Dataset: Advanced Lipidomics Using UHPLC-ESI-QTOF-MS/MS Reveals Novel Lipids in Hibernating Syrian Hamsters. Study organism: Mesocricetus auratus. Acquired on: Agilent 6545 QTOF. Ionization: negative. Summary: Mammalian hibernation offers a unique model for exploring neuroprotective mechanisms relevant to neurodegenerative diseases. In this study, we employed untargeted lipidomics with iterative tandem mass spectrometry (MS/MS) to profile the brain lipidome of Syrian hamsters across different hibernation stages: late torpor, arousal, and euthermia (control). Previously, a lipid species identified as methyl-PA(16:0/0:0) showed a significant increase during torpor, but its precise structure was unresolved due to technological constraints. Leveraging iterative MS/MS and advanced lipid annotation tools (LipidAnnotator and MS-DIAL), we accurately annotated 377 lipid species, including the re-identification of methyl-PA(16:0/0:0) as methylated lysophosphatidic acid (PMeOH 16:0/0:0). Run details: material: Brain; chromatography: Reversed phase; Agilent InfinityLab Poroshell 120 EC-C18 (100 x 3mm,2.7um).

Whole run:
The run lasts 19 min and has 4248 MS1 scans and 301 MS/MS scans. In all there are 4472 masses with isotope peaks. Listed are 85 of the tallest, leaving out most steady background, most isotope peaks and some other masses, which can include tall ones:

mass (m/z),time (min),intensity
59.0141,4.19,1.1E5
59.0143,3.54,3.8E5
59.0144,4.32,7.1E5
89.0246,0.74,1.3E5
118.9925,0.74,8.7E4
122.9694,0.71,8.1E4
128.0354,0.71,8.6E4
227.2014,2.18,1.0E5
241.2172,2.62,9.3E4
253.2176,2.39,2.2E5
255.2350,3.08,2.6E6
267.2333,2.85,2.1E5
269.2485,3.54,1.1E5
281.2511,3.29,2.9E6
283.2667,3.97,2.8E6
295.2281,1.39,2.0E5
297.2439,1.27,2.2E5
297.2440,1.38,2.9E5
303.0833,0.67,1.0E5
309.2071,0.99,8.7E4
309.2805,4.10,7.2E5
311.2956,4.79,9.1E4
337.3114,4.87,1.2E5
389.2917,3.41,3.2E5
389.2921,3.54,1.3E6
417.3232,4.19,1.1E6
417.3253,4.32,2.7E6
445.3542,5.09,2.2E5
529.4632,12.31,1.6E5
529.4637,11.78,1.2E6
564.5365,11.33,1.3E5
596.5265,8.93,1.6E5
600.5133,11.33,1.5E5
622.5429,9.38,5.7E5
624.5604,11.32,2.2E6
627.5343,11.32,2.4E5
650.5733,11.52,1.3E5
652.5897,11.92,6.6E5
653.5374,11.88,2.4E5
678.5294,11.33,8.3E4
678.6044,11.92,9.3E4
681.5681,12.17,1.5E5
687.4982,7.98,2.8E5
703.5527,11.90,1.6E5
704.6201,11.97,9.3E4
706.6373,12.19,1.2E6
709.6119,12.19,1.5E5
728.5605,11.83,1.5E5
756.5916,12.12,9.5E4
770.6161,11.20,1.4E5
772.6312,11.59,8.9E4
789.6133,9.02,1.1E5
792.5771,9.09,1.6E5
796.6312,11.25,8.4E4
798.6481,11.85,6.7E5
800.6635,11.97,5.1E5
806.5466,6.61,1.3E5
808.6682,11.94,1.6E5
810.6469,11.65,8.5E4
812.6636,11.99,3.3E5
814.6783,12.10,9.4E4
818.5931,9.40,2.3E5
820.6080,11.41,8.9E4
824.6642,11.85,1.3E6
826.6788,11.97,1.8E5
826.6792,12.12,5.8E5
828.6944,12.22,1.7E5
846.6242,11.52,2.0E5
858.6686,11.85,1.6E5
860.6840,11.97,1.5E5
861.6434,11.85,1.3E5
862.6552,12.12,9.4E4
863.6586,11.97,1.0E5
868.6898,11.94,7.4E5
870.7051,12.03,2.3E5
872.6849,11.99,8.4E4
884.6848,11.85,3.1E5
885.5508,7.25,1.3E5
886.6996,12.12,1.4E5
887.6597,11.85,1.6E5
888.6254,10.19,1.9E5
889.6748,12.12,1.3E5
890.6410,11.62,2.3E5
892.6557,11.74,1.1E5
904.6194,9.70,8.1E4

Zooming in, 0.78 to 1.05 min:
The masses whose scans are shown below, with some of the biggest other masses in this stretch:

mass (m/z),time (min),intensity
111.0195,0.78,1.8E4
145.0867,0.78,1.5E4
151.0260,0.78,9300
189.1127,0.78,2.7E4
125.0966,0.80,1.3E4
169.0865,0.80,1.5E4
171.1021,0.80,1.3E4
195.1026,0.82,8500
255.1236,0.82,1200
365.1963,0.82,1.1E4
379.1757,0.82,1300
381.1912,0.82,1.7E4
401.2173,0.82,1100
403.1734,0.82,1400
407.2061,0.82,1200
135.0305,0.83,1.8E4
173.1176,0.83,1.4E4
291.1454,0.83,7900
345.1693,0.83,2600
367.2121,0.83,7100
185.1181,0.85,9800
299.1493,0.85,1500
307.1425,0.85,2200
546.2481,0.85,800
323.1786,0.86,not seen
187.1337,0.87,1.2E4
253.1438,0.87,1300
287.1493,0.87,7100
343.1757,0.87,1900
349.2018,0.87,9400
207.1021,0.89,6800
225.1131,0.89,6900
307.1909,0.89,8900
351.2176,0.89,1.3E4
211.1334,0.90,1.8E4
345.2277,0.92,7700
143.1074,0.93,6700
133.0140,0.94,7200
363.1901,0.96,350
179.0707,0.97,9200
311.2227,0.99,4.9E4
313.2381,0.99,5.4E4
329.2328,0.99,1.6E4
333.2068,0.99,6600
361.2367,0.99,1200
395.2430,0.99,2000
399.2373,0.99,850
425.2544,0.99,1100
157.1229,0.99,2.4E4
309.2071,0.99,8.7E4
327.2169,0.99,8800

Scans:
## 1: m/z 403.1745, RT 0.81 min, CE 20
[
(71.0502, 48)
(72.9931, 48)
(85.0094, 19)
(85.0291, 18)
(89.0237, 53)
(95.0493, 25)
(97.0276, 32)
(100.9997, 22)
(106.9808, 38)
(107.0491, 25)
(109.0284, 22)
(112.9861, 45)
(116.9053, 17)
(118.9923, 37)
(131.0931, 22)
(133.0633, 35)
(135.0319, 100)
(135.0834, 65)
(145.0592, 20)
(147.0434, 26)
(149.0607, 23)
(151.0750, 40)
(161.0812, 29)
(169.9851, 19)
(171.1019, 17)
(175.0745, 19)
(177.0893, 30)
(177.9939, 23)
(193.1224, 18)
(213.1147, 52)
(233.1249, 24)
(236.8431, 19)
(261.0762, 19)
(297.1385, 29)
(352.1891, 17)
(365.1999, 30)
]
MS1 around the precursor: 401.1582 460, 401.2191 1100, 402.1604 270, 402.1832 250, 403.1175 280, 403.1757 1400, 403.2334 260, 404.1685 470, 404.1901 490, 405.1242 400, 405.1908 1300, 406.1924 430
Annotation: Fragments with one fitting formula: 89.0237 C3H5O3-, 72.9931 C2HO3-. Commonly read as 89.0237 (lactate), though other structures fit.

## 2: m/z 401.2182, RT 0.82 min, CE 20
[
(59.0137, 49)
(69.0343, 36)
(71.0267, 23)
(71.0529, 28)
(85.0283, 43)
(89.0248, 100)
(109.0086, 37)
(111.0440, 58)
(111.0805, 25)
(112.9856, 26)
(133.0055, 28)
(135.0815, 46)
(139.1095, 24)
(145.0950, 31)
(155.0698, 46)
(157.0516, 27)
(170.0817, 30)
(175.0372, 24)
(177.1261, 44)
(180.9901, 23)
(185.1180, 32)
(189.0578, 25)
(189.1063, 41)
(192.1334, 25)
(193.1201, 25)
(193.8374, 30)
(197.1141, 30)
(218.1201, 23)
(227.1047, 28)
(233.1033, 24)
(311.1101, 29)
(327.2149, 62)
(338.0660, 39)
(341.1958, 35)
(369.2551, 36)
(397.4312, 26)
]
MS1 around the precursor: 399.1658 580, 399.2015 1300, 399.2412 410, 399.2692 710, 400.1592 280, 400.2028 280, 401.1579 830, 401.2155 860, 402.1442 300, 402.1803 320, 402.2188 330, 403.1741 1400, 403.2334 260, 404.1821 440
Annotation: Neutral losses: C2H4O2 to 341.1958, C2H2O3 to 327.2149. Fragments with one fitting formula: 71.0267 C2H3N2O-, 59.0137 C2H3O2-.

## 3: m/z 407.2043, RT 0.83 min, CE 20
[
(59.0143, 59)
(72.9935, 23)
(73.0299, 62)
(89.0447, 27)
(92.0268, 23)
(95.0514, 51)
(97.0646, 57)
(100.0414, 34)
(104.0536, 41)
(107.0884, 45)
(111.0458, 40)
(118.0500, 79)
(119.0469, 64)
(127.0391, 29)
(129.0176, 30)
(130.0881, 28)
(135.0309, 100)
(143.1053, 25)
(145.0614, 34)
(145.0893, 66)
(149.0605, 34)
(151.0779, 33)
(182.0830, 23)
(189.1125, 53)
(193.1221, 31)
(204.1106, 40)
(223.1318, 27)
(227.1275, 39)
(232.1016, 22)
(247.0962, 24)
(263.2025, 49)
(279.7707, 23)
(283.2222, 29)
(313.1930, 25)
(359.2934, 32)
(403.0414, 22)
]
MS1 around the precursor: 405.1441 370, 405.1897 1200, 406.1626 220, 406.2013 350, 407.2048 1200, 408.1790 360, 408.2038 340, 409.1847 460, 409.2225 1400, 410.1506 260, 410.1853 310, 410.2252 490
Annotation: Fragments with one fitting formula: 118.0500 C4H8NO3-, 107.0884 C8H11-, 100.0414 C4H6NO2-, 73.0299 C3H5O2-, 72.9935 C2HO3-, 59.0143 C2H3O2-.

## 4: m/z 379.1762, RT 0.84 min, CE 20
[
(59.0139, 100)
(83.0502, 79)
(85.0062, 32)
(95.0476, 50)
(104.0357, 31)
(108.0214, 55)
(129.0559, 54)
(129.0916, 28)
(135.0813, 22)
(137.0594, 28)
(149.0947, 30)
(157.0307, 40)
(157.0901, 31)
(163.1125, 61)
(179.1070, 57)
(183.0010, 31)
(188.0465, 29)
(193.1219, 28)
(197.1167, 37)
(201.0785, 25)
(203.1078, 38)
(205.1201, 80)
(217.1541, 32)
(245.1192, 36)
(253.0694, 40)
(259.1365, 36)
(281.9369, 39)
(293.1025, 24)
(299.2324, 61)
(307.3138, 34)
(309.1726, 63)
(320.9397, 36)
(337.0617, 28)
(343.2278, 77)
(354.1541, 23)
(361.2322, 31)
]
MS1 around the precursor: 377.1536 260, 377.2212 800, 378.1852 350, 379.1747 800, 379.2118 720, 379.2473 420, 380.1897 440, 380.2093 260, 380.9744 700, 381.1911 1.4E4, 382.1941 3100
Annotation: Tentative composition C20H27O7-. Confidence 0.64. The spectrum may be mixed.
Annotated peaks: 59.0139 C2H3O2- | 83.0502 C5H7O- | 129.0559 C6H9O3- | 129.0916 C7H13O2- | 135.0813 C9H11O- | 137.0594 C8H9O2- | 163.1125 C11H15O- | 179.1070 C11H15O2- | 193.1219 C12H17O2- (loss of C8H10O5) | 197.1167 C11H17O3- (loss of C9H10O4) | 201.0785 C9H13O5- (loss of C11H14O2) | 203.1078 C13H15O2- (loss of C7H12O5) | 245.1192 C15H17O3- (loss of C5H10O4) | 253.0694 C12H13O6- (loss of C8H14O) | 259.1365 C16H19O3- (loss of C4H8O4) | 293.1025 C15H17O6- (loss of C5H10O) | 309.1726 C17H25O5- (loss of C3H2O2)

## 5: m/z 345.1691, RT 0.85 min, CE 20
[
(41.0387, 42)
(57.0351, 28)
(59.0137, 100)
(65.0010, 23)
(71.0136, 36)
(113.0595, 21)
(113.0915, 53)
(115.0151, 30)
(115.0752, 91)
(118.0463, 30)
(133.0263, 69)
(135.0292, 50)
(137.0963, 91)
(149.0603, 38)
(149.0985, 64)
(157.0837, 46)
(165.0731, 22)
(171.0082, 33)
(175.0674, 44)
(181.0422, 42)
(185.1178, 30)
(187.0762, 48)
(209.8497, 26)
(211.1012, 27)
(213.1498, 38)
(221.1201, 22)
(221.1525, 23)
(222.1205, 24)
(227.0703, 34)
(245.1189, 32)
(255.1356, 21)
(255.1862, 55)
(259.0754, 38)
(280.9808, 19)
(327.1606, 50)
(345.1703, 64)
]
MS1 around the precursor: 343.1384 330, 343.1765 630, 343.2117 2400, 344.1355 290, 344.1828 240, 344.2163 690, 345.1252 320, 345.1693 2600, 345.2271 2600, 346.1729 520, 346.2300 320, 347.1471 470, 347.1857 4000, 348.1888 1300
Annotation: Neutral losses: H2O to 327.1606. Fragments with one fitting formula: 71.0136 C3H3O2-, 59.0137 C2H3O2-, 57.0351 C3H5O-, 41.0387 C3H5-. The spectrum may be mixed.

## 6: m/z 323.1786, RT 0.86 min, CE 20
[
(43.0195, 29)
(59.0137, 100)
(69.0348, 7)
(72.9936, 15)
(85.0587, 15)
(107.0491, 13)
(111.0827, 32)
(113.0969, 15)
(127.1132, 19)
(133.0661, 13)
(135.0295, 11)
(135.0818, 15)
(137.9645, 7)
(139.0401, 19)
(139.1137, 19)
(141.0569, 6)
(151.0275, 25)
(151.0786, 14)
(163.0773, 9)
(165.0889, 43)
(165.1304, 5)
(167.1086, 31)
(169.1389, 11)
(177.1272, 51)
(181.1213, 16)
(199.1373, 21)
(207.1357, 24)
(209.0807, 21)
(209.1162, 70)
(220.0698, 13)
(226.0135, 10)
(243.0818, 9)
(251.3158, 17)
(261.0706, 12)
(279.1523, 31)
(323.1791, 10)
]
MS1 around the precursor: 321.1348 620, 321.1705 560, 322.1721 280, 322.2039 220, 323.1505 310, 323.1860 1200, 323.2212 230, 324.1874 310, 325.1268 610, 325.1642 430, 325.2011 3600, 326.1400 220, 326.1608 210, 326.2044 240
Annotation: Fragments with one fitting formula: 72.9936 C2HO3-, 59.0137 C2H3O2-, 43.0195 C2H3O-.

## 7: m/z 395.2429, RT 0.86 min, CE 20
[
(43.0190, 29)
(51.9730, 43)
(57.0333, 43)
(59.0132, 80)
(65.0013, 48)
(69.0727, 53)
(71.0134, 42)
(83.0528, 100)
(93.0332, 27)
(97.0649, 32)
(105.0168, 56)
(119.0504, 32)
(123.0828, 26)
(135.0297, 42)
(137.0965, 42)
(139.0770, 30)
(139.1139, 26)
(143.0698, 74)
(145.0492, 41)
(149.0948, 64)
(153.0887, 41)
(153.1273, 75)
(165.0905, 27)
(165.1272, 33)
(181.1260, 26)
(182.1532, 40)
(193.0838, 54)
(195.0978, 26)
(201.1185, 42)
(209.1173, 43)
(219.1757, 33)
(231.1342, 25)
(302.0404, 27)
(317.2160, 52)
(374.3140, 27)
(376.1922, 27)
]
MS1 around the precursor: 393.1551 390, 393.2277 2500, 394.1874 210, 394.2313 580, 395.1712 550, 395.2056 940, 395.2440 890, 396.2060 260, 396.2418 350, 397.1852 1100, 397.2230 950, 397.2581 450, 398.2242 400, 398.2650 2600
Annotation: Tentative composition C22H35O6-. Confidence 0.70. The spectrum may be mixed.
Annotated peaks: 43.0190 C2H3O- | 57.0333 C3H5O- | 59.0132 C2H3O2- | 65.0013 C4HO- | 69.0727 C5H9- | 71.0134 C3H3O2- | 93.0332 C6H5O- | 97.0649 C6H9O- | 119.0504 C8H7O- | 123.0828 C8H11O- | 135.0297 C4H7O5- | 137.0965 C9H13O- | 139.0770 C8H11O2- | 139.1139 C9H15O- | 143.0698 C7H11O3- | 145.0492 C6H9O4- | 153.1273 C10H17O- | 165.0905 C10H13O2- | 165.1272 C11H17O- | 209.1173 C12H17O3- (loss of C10H18O3) | 219.1757 C15H23O- (loss of C7H12O5)

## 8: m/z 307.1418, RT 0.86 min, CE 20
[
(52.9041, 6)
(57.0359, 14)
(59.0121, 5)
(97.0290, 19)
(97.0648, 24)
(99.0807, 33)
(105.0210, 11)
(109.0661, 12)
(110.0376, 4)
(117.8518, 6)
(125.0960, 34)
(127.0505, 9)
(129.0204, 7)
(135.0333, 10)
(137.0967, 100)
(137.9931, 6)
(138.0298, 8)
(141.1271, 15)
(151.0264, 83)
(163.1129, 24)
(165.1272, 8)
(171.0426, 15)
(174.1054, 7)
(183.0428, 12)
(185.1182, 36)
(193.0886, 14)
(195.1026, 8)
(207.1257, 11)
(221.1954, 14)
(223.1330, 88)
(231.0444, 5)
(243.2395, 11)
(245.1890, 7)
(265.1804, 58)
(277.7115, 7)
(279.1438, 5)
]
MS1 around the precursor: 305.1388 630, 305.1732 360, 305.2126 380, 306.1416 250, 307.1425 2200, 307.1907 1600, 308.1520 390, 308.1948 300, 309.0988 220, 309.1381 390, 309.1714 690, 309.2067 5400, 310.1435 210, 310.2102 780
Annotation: Ranked ion formulas (unconfirmed): C14H19N4O4-, score 0.17. Fragments with one fitting formula: 57.0359 C3H5O-.

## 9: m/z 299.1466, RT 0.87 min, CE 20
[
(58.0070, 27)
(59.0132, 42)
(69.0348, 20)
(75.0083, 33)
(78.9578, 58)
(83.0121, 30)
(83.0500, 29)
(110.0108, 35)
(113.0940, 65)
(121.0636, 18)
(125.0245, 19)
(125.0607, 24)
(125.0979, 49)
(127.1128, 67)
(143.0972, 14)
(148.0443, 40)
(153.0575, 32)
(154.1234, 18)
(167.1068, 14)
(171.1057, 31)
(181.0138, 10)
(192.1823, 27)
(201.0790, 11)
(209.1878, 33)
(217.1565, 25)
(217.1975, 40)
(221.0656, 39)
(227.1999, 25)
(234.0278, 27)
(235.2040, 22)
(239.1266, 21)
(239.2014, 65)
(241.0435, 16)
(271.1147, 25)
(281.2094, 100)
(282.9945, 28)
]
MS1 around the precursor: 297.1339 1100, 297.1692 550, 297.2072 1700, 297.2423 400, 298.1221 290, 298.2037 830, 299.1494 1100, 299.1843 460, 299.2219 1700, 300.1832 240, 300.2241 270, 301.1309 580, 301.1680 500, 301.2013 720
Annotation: Fragments with one fitting formula: 75.0083 C2H3O3-, 59.0132 C2H3O2-. The spectrum may be mixed.

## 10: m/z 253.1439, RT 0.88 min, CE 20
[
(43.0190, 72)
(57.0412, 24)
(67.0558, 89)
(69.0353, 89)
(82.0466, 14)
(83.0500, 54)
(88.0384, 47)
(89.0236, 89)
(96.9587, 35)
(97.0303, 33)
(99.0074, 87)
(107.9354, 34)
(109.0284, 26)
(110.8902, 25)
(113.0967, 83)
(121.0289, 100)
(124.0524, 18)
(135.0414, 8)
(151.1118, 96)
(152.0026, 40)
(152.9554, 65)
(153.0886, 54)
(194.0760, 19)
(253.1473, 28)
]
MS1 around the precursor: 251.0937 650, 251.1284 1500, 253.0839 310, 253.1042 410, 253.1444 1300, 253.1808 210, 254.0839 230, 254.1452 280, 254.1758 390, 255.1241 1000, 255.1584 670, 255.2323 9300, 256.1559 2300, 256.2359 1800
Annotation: Tentative composition C14H21O4-. Confidence 0.65.
Annotated peaks: 43.0190 C2H3O- | 67.0558 C5H7- (loss of C9H14O4) | 69.0353 C4H5O- (loss of C10H16O3) | 83.0500 C5H7O- (loss of C9H14O3) | 89.0236 C3H5O3- (loss of C11H16O) | 97.0303 C5H5O2- (loss of C9H16O2) | 99.0074 C4H3O3- (loss of C10H18O) | 109.0284 C6H5O2- (loss of C8H16O2) | 113.0967 C7H13O- (loss of C7H8O3) | 121.0289 C7H5O2- (loss of C7H16O2) | 151.1118 C10H15O- (loss of C4H6O3)

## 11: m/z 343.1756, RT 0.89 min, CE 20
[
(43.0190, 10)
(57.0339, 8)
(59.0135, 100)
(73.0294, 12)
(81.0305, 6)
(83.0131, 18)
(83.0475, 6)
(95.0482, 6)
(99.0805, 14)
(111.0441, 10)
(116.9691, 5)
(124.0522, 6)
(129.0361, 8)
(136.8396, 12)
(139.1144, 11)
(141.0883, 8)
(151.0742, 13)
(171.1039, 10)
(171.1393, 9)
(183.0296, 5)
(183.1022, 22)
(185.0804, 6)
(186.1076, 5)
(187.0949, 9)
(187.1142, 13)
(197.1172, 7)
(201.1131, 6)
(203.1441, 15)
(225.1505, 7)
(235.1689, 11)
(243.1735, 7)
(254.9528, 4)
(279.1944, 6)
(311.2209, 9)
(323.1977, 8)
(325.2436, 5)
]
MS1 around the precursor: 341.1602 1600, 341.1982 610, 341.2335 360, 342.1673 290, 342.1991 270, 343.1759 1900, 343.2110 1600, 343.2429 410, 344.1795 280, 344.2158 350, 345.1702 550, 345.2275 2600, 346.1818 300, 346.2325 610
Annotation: Tentative composition C17H27O7-. Confidence 0.59. The spectrum may be mixed.
Annotated peaks: 43.0190 C2H3O- | 57.0339 C3H5O- | 59.0135 C2H3O2- | 73.0294 C3H5O2- | 83.0131 C4H3O2- | 95.0482 C6H7O- | 99.0805 C6H11O- | 111.0441 C6H7O2- | 129.0361 C9H5O- | 139.1144 C9H15O- | 171.1039 C9H15O3- (loss of C8H12O4) | 171.1393 C10H19O2- (loss of C7H8O5) | 183.0296 C8H7O5- (loss of C9H20O2) | 183.1022 C10H15O3- (loss of C7H12O4) | 185.0804 C9H13O4- (loss of C8H14O3) | 187.1142 C13H15O- | 197.1172 C11H17O3- (loss of C6H10O4) | 201.1131 C10H17O4- (loss of C7H10O3) | 203.1441 C14H19O- (loss of C3H8O6) | 225.1505 C13H21O3- (loss of C4H6O4) | 235.1689 C15H23O2- (loss of C2H4O5)

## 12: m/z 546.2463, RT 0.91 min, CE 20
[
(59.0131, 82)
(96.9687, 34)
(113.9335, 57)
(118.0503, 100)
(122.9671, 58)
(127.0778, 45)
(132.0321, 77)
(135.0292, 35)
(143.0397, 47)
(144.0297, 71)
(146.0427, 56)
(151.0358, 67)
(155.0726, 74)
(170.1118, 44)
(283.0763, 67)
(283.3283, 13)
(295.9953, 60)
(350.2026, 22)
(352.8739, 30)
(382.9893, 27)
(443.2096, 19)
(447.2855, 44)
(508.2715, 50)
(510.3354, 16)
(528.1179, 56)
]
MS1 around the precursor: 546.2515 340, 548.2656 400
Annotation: Fragments with one fitting formula: 127.0778 C7H11O2-, 118.0503 C4H8NO3-, 59.0131 C2H3O2-.

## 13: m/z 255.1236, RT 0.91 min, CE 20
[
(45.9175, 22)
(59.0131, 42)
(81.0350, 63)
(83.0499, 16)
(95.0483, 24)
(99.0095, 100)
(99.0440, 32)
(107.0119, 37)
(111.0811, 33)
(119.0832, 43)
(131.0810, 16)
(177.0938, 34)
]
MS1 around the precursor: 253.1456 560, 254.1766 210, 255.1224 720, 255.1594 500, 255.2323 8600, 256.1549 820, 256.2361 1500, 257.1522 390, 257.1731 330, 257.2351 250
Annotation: Fragments with one fitting formula: 131.0810 C5H11N2O2-, 99.0095 C4H3O3-, 59.0131 C2H3O2-. The spectrum may be mixed.

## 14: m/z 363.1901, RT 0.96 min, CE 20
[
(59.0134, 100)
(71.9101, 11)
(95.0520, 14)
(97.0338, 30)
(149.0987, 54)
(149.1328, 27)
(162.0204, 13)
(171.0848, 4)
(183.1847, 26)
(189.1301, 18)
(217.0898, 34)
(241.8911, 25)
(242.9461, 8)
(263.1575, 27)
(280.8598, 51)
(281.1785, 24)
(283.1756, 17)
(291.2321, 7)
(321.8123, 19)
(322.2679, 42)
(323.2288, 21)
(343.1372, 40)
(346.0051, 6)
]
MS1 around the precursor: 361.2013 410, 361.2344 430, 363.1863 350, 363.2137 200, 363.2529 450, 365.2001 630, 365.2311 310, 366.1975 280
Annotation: Fragments with one fitting formula: 95.0520 C6H7O-, 59.0134 C2H3O2-.

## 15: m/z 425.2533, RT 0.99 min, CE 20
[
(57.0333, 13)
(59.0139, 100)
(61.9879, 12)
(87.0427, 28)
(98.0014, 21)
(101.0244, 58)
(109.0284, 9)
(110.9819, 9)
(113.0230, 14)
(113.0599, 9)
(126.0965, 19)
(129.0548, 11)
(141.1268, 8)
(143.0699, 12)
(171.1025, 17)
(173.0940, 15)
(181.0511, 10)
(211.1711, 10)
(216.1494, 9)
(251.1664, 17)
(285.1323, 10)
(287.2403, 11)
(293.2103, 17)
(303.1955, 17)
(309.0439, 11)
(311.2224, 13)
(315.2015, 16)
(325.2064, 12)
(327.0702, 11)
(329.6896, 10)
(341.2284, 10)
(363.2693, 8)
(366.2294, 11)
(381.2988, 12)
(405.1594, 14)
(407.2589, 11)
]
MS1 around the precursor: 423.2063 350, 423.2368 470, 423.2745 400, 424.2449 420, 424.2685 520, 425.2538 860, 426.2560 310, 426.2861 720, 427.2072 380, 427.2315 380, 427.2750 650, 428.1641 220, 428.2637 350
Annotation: Neutral losses: C5H8O4 to 293.2103. Fragments with one fitting formula: 59.0139 C2H3O2-, 57.0333 C3H5O-.

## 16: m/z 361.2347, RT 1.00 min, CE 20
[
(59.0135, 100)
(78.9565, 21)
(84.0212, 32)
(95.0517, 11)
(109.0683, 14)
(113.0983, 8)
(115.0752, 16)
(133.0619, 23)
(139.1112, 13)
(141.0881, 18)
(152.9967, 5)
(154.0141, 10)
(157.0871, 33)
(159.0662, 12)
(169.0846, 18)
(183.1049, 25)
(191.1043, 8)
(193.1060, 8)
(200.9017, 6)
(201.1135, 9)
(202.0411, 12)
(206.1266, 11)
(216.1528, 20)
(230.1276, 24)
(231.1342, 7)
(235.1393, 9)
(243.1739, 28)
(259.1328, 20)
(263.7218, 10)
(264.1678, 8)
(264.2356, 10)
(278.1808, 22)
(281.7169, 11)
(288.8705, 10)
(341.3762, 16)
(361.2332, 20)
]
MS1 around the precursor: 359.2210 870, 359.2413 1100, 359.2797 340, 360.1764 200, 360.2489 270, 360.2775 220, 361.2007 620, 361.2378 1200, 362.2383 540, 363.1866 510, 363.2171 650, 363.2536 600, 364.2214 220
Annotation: Tentative composition C20H34NaO4-. Another ion of the same compound would help confirm this. Confidence 0.78.
Annotated peaks: 59.0135 C2H3O2- | 95.0517 C6H7O- | 113.0983 C7H13O- | 115.0752 C6H11O2- | 133.0619 C7H10NaO- | 141.0881 C6H14NaO2- | 157.0871 C8H13O3- | 159.0662 C7H11O4- | 169.0846 C7H14NaO3- (loss of C13H20O) | 191.1043 C10H16NaO2- (loss of C10H18O2) | 201.1135 C10H17O4- (loss of C10H17Na) | 231.1342 C13H20NaO2- (loss of C7H14O2) | 259.1328 C14H20NaO3- (loss of C6H14O) | 361.2332 C20H34NaO4- precursor

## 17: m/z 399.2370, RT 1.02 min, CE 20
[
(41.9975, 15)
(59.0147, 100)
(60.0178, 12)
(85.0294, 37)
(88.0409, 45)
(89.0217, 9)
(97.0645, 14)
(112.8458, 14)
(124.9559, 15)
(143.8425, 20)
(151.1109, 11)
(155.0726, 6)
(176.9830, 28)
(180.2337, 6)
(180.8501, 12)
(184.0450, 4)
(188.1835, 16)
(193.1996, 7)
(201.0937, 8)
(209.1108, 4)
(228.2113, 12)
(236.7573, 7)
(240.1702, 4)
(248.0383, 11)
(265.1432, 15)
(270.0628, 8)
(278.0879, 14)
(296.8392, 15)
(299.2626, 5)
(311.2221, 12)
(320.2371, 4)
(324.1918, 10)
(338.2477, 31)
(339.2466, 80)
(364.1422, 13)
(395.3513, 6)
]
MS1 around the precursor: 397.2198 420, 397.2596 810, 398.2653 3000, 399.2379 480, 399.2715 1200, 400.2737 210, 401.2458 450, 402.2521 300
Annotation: Fragments with one fitting formula: 88.0409 C3H6NO2-, 59.0147 C2H3O2-. The spectrum may be mixed.

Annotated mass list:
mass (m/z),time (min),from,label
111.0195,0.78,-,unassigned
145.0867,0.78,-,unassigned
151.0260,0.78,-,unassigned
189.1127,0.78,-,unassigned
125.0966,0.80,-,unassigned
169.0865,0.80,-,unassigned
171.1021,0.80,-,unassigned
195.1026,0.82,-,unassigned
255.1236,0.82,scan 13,unassigned
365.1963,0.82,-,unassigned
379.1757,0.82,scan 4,tentatively C20H27O7- (the spectrum may be mixed)
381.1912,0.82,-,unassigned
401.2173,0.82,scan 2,unassigned
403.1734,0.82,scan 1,unassigned
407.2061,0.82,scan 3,unassigned
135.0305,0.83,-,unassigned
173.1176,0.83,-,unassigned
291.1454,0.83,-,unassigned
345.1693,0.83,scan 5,unassigned
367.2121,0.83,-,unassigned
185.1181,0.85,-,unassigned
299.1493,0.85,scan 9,unassigned
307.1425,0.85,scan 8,unassigned
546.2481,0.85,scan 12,unassigned
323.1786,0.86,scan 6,unassigned
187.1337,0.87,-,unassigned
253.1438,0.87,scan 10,tentatively C14H21O4-
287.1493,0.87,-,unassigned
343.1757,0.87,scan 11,tentatively C17H27O7- (the spectrum may be mixed)
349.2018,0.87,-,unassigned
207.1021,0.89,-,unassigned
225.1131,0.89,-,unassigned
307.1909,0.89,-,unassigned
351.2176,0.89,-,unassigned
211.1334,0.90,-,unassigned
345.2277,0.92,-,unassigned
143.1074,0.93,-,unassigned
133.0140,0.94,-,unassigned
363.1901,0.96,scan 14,unassigned
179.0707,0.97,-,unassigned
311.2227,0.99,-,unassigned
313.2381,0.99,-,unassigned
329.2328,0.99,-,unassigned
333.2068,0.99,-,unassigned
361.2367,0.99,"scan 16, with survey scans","probably an isotope peak of 359.2403, and not the ion that its scan alone suggests"
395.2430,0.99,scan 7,tentatively C22H35O6- (the spectrum may be mixed)
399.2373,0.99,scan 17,unassigned
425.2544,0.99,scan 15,unassigned
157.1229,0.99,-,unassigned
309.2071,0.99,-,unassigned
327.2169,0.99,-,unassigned